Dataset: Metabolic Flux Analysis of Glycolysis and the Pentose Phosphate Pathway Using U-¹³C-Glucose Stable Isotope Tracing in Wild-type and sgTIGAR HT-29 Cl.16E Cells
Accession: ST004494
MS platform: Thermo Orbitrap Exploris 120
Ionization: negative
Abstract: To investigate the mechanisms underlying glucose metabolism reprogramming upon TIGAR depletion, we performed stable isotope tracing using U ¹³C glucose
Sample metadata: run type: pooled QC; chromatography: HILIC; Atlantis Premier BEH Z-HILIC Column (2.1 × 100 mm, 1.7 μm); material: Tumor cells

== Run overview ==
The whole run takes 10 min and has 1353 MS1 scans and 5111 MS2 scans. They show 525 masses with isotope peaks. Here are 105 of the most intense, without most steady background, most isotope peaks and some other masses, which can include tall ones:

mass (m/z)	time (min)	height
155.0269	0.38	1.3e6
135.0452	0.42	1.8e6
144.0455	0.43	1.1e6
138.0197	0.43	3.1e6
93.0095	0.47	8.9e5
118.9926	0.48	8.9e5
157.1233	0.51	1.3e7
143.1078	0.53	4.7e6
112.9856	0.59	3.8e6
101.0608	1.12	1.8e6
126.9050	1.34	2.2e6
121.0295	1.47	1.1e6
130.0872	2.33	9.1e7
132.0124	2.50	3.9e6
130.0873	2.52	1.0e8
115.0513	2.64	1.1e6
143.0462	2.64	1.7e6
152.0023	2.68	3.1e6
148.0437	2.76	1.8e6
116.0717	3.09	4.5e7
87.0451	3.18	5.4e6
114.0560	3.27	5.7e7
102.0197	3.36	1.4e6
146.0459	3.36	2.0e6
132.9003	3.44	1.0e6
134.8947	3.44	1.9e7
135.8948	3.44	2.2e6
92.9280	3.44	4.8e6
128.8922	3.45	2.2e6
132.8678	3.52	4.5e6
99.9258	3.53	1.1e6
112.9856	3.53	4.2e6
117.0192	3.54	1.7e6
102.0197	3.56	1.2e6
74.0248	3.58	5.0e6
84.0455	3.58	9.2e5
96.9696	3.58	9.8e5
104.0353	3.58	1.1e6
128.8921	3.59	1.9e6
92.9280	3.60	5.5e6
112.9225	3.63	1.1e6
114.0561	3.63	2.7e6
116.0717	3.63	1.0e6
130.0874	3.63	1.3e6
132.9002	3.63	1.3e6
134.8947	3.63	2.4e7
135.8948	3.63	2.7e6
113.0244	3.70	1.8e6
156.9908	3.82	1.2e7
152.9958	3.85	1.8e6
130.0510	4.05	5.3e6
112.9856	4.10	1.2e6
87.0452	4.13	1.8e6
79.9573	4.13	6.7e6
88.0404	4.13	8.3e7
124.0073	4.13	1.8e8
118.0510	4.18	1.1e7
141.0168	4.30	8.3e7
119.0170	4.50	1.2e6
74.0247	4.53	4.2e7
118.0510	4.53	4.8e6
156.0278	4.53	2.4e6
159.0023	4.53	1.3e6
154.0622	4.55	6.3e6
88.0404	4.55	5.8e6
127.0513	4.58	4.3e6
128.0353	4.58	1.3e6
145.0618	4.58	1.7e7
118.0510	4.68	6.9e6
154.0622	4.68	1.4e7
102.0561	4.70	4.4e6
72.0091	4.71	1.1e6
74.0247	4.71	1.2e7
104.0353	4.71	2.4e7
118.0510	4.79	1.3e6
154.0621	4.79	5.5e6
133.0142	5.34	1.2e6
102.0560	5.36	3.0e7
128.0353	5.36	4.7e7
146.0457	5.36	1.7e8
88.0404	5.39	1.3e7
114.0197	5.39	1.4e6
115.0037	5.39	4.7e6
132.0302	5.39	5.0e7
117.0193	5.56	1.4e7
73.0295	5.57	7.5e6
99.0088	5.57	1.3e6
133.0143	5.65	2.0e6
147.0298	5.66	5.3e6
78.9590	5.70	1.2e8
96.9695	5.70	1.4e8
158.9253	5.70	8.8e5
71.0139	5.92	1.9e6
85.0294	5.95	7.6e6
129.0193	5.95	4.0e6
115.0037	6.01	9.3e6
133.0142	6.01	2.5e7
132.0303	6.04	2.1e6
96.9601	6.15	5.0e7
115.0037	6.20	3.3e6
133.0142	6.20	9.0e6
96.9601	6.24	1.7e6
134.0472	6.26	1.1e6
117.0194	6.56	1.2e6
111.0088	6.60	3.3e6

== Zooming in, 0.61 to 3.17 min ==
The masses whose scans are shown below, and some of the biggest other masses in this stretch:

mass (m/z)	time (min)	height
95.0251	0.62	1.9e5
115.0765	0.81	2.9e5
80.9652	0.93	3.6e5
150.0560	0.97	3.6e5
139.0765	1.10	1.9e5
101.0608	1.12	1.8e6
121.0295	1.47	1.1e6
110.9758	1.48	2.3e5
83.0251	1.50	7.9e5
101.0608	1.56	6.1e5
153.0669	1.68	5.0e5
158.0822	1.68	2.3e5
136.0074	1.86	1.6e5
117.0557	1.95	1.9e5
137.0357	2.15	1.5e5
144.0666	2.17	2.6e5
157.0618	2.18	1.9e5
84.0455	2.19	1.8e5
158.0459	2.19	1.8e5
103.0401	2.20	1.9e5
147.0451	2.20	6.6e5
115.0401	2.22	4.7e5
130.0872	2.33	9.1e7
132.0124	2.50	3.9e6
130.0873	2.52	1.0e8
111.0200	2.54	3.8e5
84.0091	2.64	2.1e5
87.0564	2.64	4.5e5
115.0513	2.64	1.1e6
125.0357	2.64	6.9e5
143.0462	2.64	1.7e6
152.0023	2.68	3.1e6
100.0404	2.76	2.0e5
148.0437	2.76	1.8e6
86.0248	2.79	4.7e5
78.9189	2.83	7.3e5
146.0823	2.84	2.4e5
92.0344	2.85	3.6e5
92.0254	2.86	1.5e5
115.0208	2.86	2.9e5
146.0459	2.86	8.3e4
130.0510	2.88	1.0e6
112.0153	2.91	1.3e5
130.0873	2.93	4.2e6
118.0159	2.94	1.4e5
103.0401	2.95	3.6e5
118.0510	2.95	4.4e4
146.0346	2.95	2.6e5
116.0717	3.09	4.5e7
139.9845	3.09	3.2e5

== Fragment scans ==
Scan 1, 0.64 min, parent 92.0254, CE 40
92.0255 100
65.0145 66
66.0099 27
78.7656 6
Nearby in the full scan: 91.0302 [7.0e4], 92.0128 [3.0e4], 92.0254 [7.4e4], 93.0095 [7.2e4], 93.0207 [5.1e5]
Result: Ion C4H2N3-, likely [M-H]- of C4H3N3; structure open. (p = 0.99).
Annotated peaks:
- m/z 65.0145 C3HN2- (HCN lost)
- m/z 92.0255 precursor

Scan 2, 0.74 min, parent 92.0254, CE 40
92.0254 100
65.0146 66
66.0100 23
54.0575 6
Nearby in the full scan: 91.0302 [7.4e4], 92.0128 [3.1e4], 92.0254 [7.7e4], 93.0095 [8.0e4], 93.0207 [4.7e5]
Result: Ion C4H2N3-, likely [M-H]- of C4H3N3; structure open. (p = 0.94).
Annotated peaks:
- m/z 65.0146 C3HN2- (HCN lost)
- m/z 92.0254 precursor

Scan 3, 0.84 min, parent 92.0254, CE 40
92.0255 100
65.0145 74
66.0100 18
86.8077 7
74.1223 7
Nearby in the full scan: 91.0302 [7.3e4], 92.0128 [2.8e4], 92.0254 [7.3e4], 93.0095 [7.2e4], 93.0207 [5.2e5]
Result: Ion C4H2N3-, likely [M-H]- of C4H3N3; structure open. (p = 0.99).
Annotated peaks:
- m/z 65.0145 C3HN2- (HCN lost)
- m/z 92.0255 precursor

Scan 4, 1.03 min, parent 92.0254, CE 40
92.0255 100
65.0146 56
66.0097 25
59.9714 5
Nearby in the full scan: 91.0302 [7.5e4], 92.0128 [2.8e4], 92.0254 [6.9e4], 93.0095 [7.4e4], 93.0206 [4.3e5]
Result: Ion C4H2N3-, likely [M-H]- of C4H3N3; structure open. (p = 0.99).
Annotated peaks:
- m/z 65.0146 C3HN2- (HCN lost)
- m/z 92.0255 precursor

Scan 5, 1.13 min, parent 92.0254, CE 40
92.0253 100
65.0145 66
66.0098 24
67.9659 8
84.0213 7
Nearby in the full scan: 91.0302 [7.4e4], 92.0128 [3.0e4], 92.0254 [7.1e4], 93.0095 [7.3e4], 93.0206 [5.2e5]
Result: Ion C4H2N3-, likely [M-H]- of C4H3N3; structure open. (p = 0.93).
Annotated peaks:
- m/z 65.0145 C3HN2- (HCN lost)
- m/z 92.0253 precursor

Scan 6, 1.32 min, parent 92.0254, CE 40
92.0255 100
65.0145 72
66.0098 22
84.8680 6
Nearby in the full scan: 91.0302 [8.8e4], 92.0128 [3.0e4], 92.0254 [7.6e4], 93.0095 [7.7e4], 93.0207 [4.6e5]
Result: Ion C4H2N3-, likely [M-H]- of C4H3N3; structure open. (p = 0.94).
Annotated peaks:
- m/z 65.0145 C3HN2- (HCN lost)
- m/z 92.0255 precursor

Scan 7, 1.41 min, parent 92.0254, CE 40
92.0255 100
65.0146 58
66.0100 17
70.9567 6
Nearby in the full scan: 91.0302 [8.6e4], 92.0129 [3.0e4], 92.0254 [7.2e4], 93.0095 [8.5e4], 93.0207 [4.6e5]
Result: Ion C4H2N3-, likely [M-H]- of C4H3N3; structure open. (p = 0.93).
Annotated peaks:
- m/z 65.0146 C3HN2- (HCN lost)
- m/z 92.0255 precursor

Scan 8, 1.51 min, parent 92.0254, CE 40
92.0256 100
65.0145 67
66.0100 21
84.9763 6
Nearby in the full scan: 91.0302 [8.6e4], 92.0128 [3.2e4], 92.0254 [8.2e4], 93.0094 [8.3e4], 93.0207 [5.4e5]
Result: Ion C4H2N3-, likely [M-H]- of C4H3N3; structure open. (p = 0.93).
Annotated peaks:
- m/z 65.0145 C3HN2- (HCN lost)
- m/z 92.0256 precursor

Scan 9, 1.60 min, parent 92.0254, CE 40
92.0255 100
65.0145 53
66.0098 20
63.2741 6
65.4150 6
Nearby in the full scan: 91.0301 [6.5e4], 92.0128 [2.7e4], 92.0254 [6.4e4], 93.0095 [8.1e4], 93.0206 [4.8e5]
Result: Ion C4H2N3-, likely [M-H]- of C4H3N3; structure open. (p = 0.99).
Annotated peaks:
- m/z 65.0145 C3HN2- (HCN lost)
- m/z 92.0255 precursor

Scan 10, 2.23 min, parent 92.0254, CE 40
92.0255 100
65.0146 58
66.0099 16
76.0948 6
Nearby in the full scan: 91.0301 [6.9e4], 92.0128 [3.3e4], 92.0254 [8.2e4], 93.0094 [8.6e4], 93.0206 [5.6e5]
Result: Ion C4H2N3-, likely [M-H]- of C4H3N3; structure open. (p = 0.93).
Annotated peaks:
- m/z 65.0146 C3HN2- (HCN lost)
- m/z 92.0255 precursor

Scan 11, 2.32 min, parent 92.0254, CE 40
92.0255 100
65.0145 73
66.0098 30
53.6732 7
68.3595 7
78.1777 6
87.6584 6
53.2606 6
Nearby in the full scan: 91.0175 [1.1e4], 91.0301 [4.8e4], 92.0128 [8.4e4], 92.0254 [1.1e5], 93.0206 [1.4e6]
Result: Ion C4H2N3-, likely [M-H]- of C4H3N3; structure open. (p = 0.99).
Annotated peaks:
- m/z 65.0145 C3HN2- (HCN lost)
- m/z 92.0255 precursor

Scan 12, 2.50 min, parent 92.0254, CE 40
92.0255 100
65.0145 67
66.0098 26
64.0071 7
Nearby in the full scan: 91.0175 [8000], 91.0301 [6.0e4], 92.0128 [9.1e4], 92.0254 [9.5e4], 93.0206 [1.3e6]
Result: Ion C4H2N3-, likely [M-H]- of C4H3N3; structure open. (p = 0.96).
Annotated peaks:
- m/z 64.0071 C3N2-•
- m/z 65.0145 C3HN2- (HCN lost)
- m/z 92.0255 precursor

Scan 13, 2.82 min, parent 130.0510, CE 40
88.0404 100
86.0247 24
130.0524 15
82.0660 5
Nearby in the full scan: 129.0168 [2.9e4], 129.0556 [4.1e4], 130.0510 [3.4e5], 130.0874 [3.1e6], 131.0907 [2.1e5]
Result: The ion is C5H8NO3-. (p = 1.00).
Annotated peaks:
- m/z 86.0247 C3H4NO2- (C2H4O lost)
- m/z 88.0404 C3H6NO2- (C2H2O lost)
- m/z 130.0524 precursor

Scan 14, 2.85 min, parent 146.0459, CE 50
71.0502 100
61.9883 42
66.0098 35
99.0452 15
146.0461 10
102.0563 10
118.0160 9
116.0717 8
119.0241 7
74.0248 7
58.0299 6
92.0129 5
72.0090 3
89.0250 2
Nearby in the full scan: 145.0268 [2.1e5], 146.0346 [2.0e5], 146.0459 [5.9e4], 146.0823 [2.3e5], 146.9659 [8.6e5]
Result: The ion is C5H8NO4-. (p = 1.00).
Annotated peaks:
- m/z 58.0299 C2H4NO- (C3H4O3 lost)
- m/z 71.0502 C4H7O- (CHNO3 lost)
- m/z 74.0248 C2H4NO2- (C3H4O2 lost)
- m/z 102.0563 C4H8NO2- (CO2 lost)
- m/z 146.0461 precursor

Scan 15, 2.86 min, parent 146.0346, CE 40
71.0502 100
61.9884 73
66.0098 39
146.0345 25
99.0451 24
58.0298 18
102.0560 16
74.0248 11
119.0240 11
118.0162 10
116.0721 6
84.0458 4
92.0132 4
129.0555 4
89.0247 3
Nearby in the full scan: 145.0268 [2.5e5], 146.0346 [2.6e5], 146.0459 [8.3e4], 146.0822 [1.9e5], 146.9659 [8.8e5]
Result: Small ions: 74.0248 C2H4NO2-. No formula scored well. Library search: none. The spectrum may be mixed.

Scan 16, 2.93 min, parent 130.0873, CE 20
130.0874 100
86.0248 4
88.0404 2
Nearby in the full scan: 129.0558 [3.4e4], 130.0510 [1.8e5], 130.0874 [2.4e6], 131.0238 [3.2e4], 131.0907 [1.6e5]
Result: Ion C6H12NO2-, likely [M-H]- of C6H13NO2; structure open. (p = 0.92). Likely class: Carboxylic acids and derivatives. A better scan would help confirm this.
Annotated peaks:
- m/z 86.0248 C3H4NO2- (C3H8 lost)
- m/z 88.0404 C3H6NO2- (C3H6 lost)
- m/z 130.0874 precursor

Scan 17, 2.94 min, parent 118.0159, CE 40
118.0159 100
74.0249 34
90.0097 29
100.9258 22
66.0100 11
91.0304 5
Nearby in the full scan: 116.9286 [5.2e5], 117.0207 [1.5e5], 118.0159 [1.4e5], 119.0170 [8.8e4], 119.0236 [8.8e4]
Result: Small ions: 74.0249 C2H4NO2-. Often a marker: 74.0249 (glycinate); isomers are possible. No formula scored well. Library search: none.

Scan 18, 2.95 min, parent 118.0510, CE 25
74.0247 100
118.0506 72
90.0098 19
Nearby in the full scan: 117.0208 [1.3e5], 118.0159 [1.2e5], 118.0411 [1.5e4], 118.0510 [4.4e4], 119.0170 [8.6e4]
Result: Likely threonine, CC(O)C(N)C(=O)O (C4H9NO3, [M-H]-). (p = 0.78) The spectrum may be mixed.
Ranked candidates for C4H9NO3 [M-H]-:
- threonine, CC(O)C(N)C(=O)O: 0.78
- 1-amino-1,3-dihydroxybutan-2-one, CC(O)C(=O)C(N)O: 0.04
- none of these: 0.18
Annotated peaks:
- m/z 74.0247 C2H4NO2- glycinate
- m/z 118.0506 precursor

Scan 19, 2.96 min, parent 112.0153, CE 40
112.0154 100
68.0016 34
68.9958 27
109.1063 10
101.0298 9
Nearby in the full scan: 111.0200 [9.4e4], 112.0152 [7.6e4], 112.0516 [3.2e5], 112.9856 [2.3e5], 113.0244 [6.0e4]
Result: Ion C3H2N3O2-, likely [M-H]- of C3H3N3O2; structure open. The spectrum may be mixed.

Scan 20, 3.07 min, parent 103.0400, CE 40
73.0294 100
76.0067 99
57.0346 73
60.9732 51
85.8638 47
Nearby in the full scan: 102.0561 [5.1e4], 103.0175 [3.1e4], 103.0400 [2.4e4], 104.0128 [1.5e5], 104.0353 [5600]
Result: The ion is C4H7O3-. The spectrum may be mixed.

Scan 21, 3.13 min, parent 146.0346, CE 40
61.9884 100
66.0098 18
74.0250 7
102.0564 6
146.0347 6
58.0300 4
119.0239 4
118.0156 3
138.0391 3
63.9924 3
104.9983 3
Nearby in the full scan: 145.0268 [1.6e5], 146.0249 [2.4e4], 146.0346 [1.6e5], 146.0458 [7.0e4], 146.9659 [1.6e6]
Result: Small ions: 74.0250 C2H4NO2-. No formula scored well. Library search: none.

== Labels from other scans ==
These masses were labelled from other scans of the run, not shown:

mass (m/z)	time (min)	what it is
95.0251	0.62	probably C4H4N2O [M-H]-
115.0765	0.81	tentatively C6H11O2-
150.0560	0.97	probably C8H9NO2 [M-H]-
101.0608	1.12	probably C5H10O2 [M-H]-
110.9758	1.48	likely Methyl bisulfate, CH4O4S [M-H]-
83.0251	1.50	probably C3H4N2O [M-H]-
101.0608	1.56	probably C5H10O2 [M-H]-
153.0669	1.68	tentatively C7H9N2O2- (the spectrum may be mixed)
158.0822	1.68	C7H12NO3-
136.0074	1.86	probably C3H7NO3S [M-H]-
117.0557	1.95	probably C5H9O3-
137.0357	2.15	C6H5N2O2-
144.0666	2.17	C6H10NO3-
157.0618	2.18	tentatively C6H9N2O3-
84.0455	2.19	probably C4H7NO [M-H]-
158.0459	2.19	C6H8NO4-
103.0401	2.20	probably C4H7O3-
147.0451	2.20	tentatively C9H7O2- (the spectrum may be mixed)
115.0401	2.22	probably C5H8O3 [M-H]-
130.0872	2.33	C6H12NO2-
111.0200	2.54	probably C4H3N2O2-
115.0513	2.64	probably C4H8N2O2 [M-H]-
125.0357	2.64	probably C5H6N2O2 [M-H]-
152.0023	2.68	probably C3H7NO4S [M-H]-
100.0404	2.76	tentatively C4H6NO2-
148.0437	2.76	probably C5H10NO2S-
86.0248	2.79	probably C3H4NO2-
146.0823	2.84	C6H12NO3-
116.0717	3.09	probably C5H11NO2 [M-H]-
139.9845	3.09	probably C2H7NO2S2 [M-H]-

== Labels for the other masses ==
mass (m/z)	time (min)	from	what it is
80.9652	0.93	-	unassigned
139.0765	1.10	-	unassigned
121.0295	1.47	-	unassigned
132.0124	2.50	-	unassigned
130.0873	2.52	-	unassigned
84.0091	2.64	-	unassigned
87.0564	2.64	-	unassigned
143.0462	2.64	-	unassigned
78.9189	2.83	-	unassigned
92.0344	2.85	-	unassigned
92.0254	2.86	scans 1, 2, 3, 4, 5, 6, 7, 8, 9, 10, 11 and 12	probably C4H3N3 [M-H]-
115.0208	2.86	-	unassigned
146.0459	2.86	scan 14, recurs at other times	C5H8NO4- (perhaps background, or a peak's tail)
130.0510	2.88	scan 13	C5H8NO3-
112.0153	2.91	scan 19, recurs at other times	probably C3H3N3O2 [M-H]- (the spectrum may be mixed) (perhaps background, or a peak's tail)
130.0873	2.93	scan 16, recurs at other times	probably C6H13NO2 [M-H]- (perhaps background, or a peak's tail)
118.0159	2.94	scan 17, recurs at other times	unassigned (perhaps background, or a peak's tail)
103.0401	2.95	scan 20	probably C4H7O3- (the spectrum may be mixed)
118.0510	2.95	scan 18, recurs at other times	likely threonine, C4H9NO3 [M-H]- (the spectrum may be mixed) (perhaps background, or a peak's tail)
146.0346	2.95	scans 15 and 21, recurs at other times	unassigned (perhaps background, or a peak's tail)